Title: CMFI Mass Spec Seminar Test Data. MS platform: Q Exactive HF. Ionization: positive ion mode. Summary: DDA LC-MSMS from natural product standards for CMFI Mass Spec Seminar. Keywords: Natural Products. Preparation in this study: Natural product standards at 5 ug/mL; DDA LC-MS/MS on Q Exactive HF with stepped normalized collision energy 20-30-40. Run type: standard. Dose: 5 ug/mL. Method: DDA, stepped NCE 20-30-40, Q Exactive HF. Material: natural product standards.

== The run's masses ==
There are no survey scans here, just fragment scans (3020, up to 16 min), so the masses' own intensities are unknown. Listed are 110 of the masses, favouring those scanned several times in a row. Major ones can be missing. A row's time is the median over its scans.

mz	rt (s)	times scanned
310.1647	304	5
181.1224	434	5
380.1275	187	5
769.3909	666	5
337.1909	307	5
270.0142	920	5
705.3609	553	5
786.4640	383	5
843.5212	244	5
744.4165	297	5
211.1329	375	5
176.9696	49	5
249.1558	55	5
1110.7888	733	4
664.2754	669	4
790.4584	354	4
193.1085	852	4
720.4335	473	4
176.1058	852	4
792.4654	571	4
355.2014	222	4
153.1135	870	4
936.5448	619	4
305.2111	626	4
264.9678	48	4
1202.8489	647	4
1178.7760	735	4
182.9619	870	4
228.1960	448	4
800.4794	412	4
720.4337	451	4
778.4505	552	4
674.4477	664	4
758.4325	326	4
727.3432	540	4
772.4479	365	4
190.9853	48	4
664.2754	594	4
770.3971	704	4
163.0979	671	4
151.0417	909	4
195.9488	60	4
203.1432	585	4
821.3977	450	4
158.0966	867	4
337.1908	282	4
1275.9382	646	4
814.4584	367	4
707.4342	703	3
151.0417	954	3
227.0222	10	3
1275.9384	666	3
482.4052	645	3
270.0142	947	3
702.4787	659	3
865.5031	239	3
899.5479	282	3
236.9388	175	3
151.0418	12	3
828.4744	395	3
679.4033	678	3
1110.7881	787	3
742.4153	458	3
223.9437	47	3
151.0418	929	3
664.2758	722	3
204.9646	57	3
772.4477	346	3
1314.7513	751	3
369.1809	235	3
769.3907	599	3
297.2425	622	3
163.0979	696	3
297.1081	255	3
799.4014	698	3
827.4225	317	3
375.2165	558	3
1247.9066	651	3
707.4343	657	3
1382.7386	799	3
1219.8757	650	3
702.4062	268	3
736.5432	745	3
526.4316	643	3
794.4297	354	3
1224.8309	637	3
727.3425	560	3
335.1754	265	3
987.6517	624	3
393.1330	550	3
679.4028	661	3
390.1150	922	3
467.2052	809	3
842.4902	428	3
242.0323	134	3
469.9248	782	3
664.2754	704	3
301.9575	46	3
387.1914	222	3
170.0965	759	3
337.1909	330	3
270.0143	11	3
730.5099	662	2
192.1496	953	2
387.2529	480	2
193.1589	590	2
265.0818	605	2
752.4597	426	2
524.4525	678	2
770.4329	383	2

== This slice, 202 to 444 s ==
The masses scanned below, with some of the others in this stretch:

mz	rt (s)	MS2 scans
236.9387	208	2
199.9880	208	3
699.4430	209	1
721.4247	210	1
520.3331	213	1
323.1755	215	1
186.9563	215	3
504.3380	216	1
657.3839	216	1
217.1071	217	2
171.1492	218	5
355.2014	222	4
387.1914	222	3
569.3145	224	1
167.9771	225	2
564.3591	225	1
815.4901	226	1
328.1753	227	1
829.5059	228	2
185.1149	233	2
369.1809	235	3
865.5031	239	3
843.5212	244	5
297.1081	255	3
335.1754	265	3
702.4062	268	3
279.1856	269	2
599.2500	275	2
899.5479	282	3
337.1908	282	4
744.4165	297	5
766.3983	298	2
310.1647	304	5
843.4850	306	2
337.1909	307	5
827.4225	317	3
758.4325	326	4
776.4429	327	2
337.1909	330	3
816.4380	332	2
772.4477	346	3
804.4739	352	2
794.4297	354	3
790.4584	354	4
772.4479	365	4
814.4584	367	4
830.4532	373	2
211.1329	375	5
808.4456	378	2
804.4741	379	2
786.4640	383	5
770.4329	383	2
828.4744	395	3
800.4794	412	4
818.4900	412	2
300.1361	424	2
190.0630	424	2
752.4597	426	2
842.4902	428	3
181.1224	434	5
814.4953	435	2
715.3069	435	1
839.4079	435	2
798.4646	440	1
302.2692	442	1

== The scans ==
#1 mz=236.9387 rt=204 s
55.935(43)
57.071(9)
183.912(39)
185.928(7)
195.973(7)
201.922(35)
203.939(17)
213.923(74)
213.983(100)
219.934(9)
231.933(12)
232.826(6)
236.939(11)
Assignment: Reads as inorganic or metal-containing ion. (p = 0.80)

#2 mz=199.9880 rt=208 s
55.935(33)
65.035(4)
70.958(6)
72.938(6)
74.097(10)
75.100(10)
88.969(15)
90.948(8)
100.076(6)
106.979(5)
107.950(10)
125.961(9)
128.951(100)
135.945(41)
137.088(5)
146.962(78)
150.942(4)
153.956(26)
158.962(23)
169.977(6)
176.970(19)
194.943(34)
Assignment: Reads as inorganic or metal-containing ion. (p = 0.80)

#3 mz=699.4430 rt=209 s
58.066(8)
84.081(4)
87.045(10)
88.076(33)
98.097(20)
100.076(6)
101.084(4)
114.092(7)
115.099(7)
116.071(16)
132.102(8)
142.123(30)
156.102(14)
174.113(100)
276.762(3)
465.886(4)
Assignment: [M+H]+ of C36H62N2O11; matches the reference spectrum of COC1C(O)CC(=O)OC(C)CC=CC=CC(OC2CCC(N(C)C)C(C)O2)C(C)CC(CC=O)C1OC1OC(C)C(O)C(N(C)C)C1O.
Peak formulas, by exact mass:
174.113 = C8H16NO3+
156.102 = C8H14NO2+
142.123 = C8H16NO+
132.102 = C6H14NO2+
116.071 = C5H10NO2+
114.092 = C6H12NO+
100.076 = C5H10NO+
98.097 = C6H12N+
88.076 = C4H10NO+
84.081 = C5H10N+

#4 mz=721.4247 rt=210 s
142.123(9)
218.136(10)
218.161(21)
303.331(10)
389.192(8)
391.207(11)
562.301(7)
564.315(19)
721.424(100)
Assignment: Comes out with scan 3, and together they fit one molecule, C36H62N2O11, as [M+H]+ there and [M+Na]+ here. So this ion is probably C36H62N2NaO11+.
Peak formulas, by exact mass:
721.424 = precursor
564.315 = C28H47NNaO9+
391.207 = C17H31N2O8+
389.192 = C17H29N2O8+
142.123 = C8H16NO+

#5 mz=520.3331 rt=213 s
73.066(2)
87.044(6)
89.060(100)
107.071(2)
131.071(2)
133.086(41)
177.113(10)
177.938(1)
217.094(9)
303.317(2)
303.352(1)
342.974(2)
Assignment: Level 2: undecaethylene glycol | C22H46O12 | [M+NH4]+ | OCCOCCOCCOCCOCCOCCOCCOCCOCCOCCOCCO. Belongs to Organic oxygen compounds > Organooxygen compounds.
Peak formulas, by exact mass:
177.113 = C8H17O4+
133.086 = C6H13O3+
131.071 = C6H11O3+
89.060 = C4H9O2+
87.044 = C4H7O2+
73.066 = C4H9O+

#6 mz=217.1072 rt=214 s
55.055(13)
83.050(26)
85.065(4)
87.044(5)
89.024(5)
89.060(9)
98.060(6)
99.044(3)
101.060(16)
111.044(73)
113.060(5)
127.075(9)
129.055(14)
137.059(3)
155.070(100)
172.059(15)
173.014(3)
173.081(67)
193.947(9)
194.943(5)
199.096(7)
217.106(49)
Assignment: Tentatively Lactone G (AA-DEG), O=C1CCCCC(=O)OCCOCCO1 (C10H16O5, [M+H]+). (p = 0.61).
Candidates for C10H16O5 [M+H]+, with the chance of each:
Lactone G (AA-DEG), O=C1CCCCC(=O)OCCOCCO1, p=0.61
not listed, p=0.39
Peak formulas, by exact mass:
217.106 = precursor
199.096 = C10H15O4+ loss of H2O
173.081 = C8H13O4+ loss of C2H4O
155.070 = C8H11O3+ loss of C2H6O2
129.055 = C6H9O3+ loss of C4H8O2
127.075 = C7H11O2+ loss of C3H6O3
113.060 = C6H9O2+
111.044 = C6H7O2+
101.060 = C5H9O2+
89.060 = C4H9O2+
89.024 = C3H5O3+
87.044 = C4H7O2+
83.050 = C5H7O+
55.055 = C4H7+

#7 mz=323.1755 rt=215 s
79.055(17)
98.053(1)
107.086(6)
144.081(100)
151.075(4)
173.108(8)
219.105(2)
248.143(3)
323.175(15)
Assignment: Composition C20H23N2O2+; not identified further. (p = 1.00).
Peak formulas, by exact mass:
323.175 = precursor
173.108 = C11H13N2+
151.075 = C9H11O2+
144.081 = C10H10N+
107.086 = C8H11+
79.055 = C6H7+

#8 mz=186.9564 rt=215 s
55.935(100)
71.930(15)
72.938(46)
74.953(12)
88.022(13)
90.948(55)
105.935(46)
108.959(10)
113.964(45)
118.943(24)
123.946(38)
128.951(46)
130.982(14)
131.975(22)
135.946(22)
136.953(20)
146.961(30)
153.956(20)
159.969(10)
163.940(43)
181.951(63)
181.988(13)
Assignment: Reads as inorganic or metal-containing ion. (p = 0.80)

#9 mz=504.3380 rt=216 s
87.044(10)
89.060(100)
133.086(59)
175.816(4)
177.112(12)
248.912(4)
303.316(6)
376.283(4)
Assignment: Tentatively CCOCCOCCOCCOCCOCCOCCOCCOCCOCCOCCO (C22H46O11, [M+NH4]+). (p = 0.62). Class: Organooxygen compounds.
Candidates for C22H46O11 [M+NH4]+, with the chance of each:
CCOCCOCCOCCOCCOCCOCCOCCOCCOCCOCCO, p=0.62
OCCOCCOCCOCCOCCCCOCCOCCOCCOCCOCCO, p=0.03
not listed, p=0.35
Peak formulas, by exact mass:
177.112 = C8H17O4+
133.086 = C6H13O3+
89.060 = C4H9O2+
87.044 = C4H7O2+

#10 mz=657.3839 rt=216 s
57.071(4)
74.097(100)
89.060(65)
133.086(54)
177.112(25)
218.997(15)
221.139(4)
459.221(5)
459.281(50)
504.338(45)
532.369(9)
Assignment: Small ions: 133.086 C6H13O3+, 89.060 C4H9O2+. Often a marker: 133.086 (polyethylene glycol unit), 89.060 (polyethylene glycol unit); isomers are possible.

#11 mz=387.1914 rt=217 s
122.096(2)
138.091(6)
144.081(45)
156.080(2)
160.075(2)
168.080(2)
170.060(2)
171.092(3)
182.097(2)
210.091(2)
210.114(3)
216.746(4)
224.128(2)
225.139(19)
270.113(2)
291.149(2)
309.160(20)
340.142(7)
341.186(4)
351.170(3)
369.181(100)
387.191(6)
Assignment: C21H27N2O5+; most likely C21H26N2O5 as [M+H]+. No structure assigned. (p = 0.96).
Peak formulas, by exact mass:
387.191 = precursor
369.181 = C21H25N2O4+ loss of H2O
309.160 = C19H21N2O2+ loss of C2H6O3
225.139 = C15H17N2+
144.081 = C10H10N+
138.091 = C8H12NO+

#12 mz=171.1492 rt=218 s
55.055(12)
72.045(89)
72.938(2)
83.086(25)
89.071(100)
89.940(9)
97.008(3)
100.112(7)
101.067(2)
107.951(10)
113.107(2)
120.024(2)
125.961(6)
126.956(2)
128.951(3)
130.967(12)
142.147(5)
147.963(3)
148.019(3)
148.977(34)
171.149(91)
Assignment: C9H19N2O+; most likely C9H18N2O as [M+H]+. No structure assigned. (p = 0.88).
Candidates for C9H18N2O [M+H]+, with the chance of each:
3-Cyclohexyl-1,1-dimethylurea, CN(C)C(=O)NC1CCCCC1, p=0.49
not listed, p=0.51
Peak formulas, by exact mass:
171.149 = precursor
100.112 = C6H14N+ loss of C3H5NO
89.071 = C3H9N2O+ loss of C6H10
83.086 = C6H11+ loss of C3H8N2O
72.045 = C3H6NO+ loss of C6H13N
55.055 = C4H7+

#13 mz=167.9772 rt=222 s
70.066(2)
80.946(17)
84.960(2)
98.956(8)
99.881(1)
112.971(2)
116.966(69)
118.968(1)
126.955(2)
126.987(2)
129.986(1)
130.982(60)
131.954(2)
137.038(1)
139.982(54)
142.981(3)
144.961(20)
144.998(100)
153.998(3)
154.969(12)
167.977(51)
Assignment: Reads as inorganic or metal-containing ion. (p = 0.80)

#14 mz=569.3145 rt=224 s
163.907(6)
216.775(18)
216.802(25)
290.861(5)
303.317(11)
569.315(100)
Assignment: Composition C24H50NaO13+; not identified further. Another ion of the same compound would help confirm this.

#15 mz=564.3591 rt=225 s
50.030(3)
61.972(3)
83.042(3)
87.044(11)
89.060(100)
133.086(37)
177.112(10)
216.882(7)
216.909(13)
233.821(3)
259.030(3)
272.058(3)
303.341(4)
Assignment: [M+NH4]+ of C24H50O13: dodecaethylene glycol, OCCOCCOCCOCCOCCOCCOCCOCCOCCOCCOCCOCCO. (p = 0.94). Class: Organooxygen compounds.
Candidates for C24H50O13 [M+NH4]+, with the chance of each:
dodecaethylene glycol, OCCOCCOCCOCCOCCOCCOCCOCCOCCOCCOCCOCCO, p=0.94
not listed, p=0.06
Peak formulas, by exact mass:
177.112 = C8H17O4+
133.086 = C6H13O3+
89.060 = C4H9O2+
87.044 = C4H7O2+

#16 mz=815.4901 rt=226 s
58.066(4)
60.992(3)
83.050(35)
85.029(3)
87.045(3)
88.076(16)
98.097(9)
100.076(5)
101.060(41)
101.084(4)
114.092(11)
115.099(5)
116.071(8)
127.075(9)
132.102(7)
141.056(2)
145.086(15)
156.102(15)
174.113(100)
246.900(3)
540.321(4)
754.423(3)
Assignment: Tentatively COC1C(O)CC(=O)OC(C)CC=CC=CC(OC2CCC(N)C(C)O2)C(C)CC(CC=O)C1OC1OC(C)C(OC2CC(C)(O)C(O)C(C)O2)C(N(C)C)C1O (C41H70N2O14, [M+H]+). (p = 0.60). Class: Organooxygen compounds.
Candidates for C41H70N2O14 [M+H]+, with the chance of each:
COC1C(O)CC(=O)OC(C)CC=CC=CC(OC2CCC(N)C(C)O2)C(C)CC(CC=O)C1OC1OC(C)C(OC2CC(C)(O)C(O)C(C)O2)C(N(C)C)C1O, p=0.60
not listed, p=0.40
Peak formulas, by exact mass:
174.113 = C8H16NO3+
156.102 = C8H14NO2+
145.086 = C7H13O3+
132.102 = C6H14NO2+
127.075 = C7H11O2+
116.071 = C5H10NO2+
114.092 = C6H12NO+
101.060 = C5H9O2+
100.076 = C5H10NO+
98.097 = C6H12N+
88.076 = C4H10NO+
83.050 = C5H7O+

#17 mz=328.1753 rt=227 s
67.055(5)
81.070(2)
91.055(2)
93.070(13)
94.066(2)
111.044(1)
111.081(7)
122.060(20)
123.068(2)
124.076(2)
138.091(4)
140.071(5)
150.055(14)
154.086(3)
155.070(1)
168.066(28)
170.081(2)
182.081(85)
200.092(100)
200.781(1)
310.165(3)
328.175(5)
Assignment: Tentatively COC(=O)C1(C(O)C2C=CCCC2)NC(=O)C(CCO)C1(C)O (C16H25NO6, [M+H]+). (p = 0.53). Class: Carboxylic acids and derivatives.
Candidates for C16H25NO6 [M+H]+, with the chance of each:
COC(=O)C1(C(O)C2C=CCCC2)NC(=O)C(CCO)C1(C)O, p=0.53
not listed, p=0.47
Peak formulas, by exact mass:
328.175 = precursor
200.092 = C9H14NO4+
182.081 = C9H12NO3+
168.066 = C8H10NO3+
150.055 = C8H8NO2+
140.071 = C7H10NO2+
122.060 = C7H8NO+
111.081 = C7H11O+
93.070 = C7H9+
67.055 = C5H7+

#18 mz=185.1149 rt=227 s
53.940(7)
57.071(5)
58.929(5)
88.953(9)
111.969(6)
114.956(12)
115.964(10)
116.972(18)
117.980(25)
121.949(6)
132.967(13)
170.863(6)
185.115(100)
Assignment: Reads as inorganic or metal-containing ion. (p = 0.80)

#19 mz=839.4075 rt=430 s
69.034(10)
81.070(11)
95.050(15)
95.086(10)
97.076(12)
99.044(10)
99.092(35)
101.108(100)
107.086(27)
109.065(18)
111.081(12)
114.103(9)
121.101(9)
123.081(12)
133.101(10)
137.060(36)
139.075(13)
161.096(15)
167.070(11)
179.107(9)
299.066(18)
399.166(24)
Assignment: C43H59N4O13+; most likely C43H58N4O13 as [M+H]+. No structure assigned. (p = 0.93). Class: Naphthofurans.
Candidates for C43H58N4O13 [M+H]+, with the chance of each:
COC1C=COC2(C)Oc3c(C)c(O)c4c(O)c(c(C=NN5CCN(C)CC5)c(O)c4c3C2=O)NC(=O)C(C)=CC=CC(C)(O)C(O)C(C)C(O)C(C)C(OC(C)=O)C1C, p=0.15
COC1C=COC2(C)Oc3c(C)c(O)c4c(O)c(c(C=NN5CCN(C)CC5)c(O)c4c3C2=O)NC(=O)C(C)=CC=CC(CO)C(O)C(C)C(O)C(C)C(OC(C)=O)C1C, p=0.08
COC1C=COC2(C)Oc3c(C)c(O)c4c(O)c(c(C=NN5CCN(C)CC5)c(O)c4c3C2=O)NC(=O)C(C)=CC2OC2C(C)C(O)C(C)C(O)C(C)C(OC(C)=O)C1C, p=0.05
not listed, p=0.72
Peak formulas, by exact mass:
299.066 = C15H11N2O5+
179.107 = C11H15O2+
167.070 = C9H11O3+
161.096 = C11H13O+
139.075 = C8H11O2+
137.060 = C8H9O2+
133.101 = C10H13+
123.081 = C8H11O+
121.101 = C9H13+
114.103 = C5H12N3+
111.081 = C7H11O+
109.065 = C7H9O+
107.086 = C8H11+
101.108 = C5H13N2+
99.092 = C5H11N2+
99.044 = C5H7O2+
97.076 = C5H9N2+
95.086 = C7H11+
95.050 = C6H7O+
81.070 = C6H9+
69.034 = C4H5O+

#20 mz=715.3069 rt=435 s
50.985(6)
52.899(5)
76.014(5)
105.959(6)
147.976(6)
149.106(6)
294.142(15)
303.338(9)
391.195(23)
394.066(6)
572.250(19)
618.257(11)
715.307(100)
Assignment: Tentative composition C35H44N6NaO9+. The call may need more than this one scan. (p = 0.54).
Peak formulas, by exact mass:
715.307 = precursor
618.257 = C32H36N5O8+ loss of C3H8NNaO
394.066 = C17H13N3NaO7+
294.142 = C9H20N5O6+
147.976 = C2N2O6+•
50.985 = CNaO+

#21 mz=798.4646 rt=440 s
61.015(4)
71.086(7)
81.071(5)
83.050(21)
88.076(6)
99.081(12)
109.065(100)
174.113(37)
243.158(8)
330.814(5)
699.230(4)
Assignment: Tentatively CCC(=O)OC1CC(=O)OC(C)CC=CC=CC(O)C(C)CC(CC=O)C(OC2OC(C)C(OC3CC(C)(O)C(OC(=O)CC)C(C)O3)C(N(C)C)C2O)C1C or a related isomer (C41H67NO14, [M+H]+). (p = 0.53).
Peak formulas, by exact mass:
174.113 = C8H16NO3+
109.065 = C7H9O+
99.081 = C6H11O+
88.076 = C4H10NO+
83.050 = C5H7O+
81.071 = C6H9+
71.086 = C5H11+

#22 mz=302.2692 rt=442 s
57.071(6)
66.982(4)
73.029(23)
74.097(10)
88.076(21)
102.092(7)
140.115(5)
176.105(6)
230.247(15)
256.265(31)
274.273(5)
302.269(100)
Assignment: C17H36NO3+; most likely C17H35NO3 as [M+H]+. No structure assigned. (p = 0.73).
Peak formulas, by exact mass:
302.269 = precursor
102.092 = C5H12NO+
88.076 = C4H10NO+
74.097 = C4H12N+
73.029 = C3H5O2+
57.071 = C4H9+

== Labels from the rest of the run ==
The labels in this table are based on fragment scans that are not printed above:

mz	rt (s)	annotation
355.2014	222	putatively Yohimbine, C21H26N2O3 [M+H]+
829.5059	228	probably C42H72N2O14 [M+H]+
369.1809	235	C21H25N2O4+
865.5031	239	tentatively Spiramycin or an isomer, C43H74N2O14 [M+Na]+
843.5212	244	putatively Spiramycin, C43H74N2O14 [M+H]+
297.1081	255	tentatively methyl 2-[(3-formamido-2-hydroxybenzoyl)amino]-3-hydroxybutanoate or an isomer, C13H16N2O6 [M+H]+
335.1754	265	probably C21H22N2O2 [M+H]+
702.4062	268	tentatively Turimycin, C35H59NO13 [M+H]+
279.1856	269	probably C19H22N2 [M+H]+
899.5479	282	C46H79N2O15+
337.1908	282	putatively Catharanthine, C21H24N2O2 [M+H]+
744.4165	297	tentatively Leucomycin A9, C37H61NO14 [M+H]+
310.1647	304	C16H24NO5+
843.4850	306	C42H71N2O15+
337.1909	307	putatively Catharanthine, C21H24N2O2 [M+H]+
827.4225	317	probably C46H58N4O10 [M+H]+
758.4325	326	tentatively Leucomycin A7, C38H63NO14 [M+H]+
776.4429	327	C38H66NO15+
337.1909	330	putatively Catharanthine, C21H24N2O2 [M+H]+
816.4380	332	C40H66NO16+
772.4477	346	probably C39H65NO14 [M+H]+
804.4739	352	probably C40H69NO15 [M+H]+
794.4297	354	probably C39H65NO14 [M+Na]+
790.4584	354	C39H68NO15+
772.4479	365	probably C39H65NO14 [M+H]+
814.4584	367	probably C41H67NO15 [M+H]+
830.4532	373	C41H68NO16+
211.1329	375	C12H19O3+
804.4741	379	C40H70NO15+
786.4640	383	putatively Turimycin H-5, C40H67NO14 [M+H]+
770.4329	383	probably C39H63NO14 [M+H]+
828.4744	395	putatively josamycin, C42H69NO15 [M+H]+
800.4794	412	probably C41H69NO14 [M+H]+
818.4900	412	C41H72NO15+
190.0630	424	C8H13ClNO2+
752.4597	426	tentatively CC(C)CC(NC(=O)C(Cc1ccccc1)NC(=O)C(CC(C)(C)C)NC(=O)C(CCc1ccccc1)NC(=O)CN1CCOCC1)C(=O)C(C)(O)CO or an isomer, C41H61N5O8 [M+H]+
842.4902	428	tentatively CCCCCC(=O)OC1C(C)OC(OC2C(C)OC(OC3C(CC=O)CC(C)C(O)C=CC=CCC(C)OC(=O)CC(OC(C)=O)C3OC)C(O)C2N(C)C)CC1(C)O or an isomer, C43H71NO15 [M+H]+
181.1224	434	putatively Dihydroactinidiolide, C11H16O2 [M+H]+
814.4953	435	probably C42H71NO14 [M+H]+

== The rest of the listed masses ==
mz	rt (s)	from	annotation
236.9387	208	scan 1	probably an inorganic or metal-containing ion
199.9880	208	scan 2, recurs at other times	probably an inorganic or metal-containing ion (perhaps background, or a peak's tail)
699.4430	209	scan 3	putatively COC1C(O)CC(=O)OC(C)CC=CC=CC(OC2CCC(N(C)C)C(C)O2)C(C)CC(CC=O)C1OC1OC(C)C(O)C(N(C)C)C1O, C36H62N2O11 [M+H]+
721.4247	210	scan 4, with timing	probably [M+Na]+ of the molecule that gives 699.4430 (C36H62N2O11)
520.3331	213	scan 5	putatively undecaethylene glycol, C22H46O12 [M+NH4]+, usually a lab contaminant
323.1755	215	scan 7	C20H23N2O2+
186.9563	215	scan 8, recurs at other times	probably an inorganic or metal-containing ion (perhaps background, or a peak's tail)
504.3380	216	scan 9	tentatively CCOCCOCCOCCOCCOCCOCCOCCOCCOCCOCCO, C22H46O11 [M+NH4]+, usually a lab contaminant
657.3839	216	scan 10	not assigned
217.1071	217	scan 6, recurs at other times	tentatively Lactone G (AA-DEG), C10H16O5 [M+H]+, usually a lab contaminant (perhaps background, or a peak's tail)
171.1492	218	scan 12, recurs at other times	probably C9H18N2O [M+H]+ (perhaps background, or a peak's tail)
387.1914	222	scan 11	probably C21H26N2O5 [M+H]+
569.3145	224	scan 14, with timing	probably [M+Na]+ of the molecule that gives 564.3591 (dodecaethylene glycol), usually a lab contaminant
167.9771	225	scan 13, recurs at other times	probably an inorganic or metal-containing ion (perhaps background, or a peak's tail)
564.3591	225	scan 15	dodecaethylene glycol, C24H50O13 [M+NH4]+, usually a lab contaminant
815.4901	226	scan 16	tentatively COC1C(O)CC(=O)OC(C)CC=CC=CC(OC2CCC(N)C(C)O2)C(C)CC(CC=O)C1OC1OC(C)C(OC2CC(C)(O)C(O)C(C)O2)C(N(C)C)C1O, C41H70N2O14 [M+H]+
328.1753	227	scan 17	tentatively COC(=O)C1(C(O)C2C=CCCC2)NC(=O)C(CCO)C1(C)O, C16H25NO6 [M+H]+
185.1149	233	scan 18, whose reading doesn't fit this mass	not assigned
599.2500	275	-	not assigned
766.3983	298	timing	probably [M+Na]+ of the molecule that gives 744.4165 (tentatively Leucomycin A9)
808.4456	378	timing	probably [M+Na]+ of the molecule that gives 786.4640 (putatively Turimycin H-5)
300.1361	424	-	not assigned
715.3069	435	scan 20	tentatively C35H44N6NaO9+
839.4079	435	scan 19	probably C43H58N4O13 [M+H]+
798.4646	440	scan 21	tentatively CCC(=O)OC1CC(=O)OC(C)CC=CC=CC(O)C(C)CC(CC=O)C(OC2OC(C)C(OC3CC(C)(O)C(OC(=O)CC)C(C)O3)C(N(C)C)C2O)C1C or an isomer, C41H67NO14 [M+H]+
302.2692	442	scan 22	probably C17H35NO3 [M+H]+

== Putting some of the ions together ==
- At 209 s, 2 masses probably come from one molecule, putatively COC1C(O)CC(=O)OC(C)CC=CC=CC(OC2CCC(N(C)C)C(C)O2)C(C)CC(CC=O)C1OC1OC(C)C(O)C(N(C)C)C1O (C36H62N2O11): 699.4430 [M+H]+ and 721.4247 [M+Na]+.
- At 225 s, 2 masses probably come from one molecule, dodecaethylene glycol (C24H50O13), usually a lab contaminant: 564.3591 [M+NH4]+ and 569.3145 [M+Na]+.
- At 297 s, 2 masses probably come from one molecule, tentatively Leucomycin A9 (C37H61NO14): 744.4165 [M+H]+ and 766.3983 [M+Na]+.
- At 383 s, 2 masses probably come from one molecule, putatively Turimycin H-5 (C40H67NO14): 786.4640 [M+H]+ and 808.4456 [M+Na]+.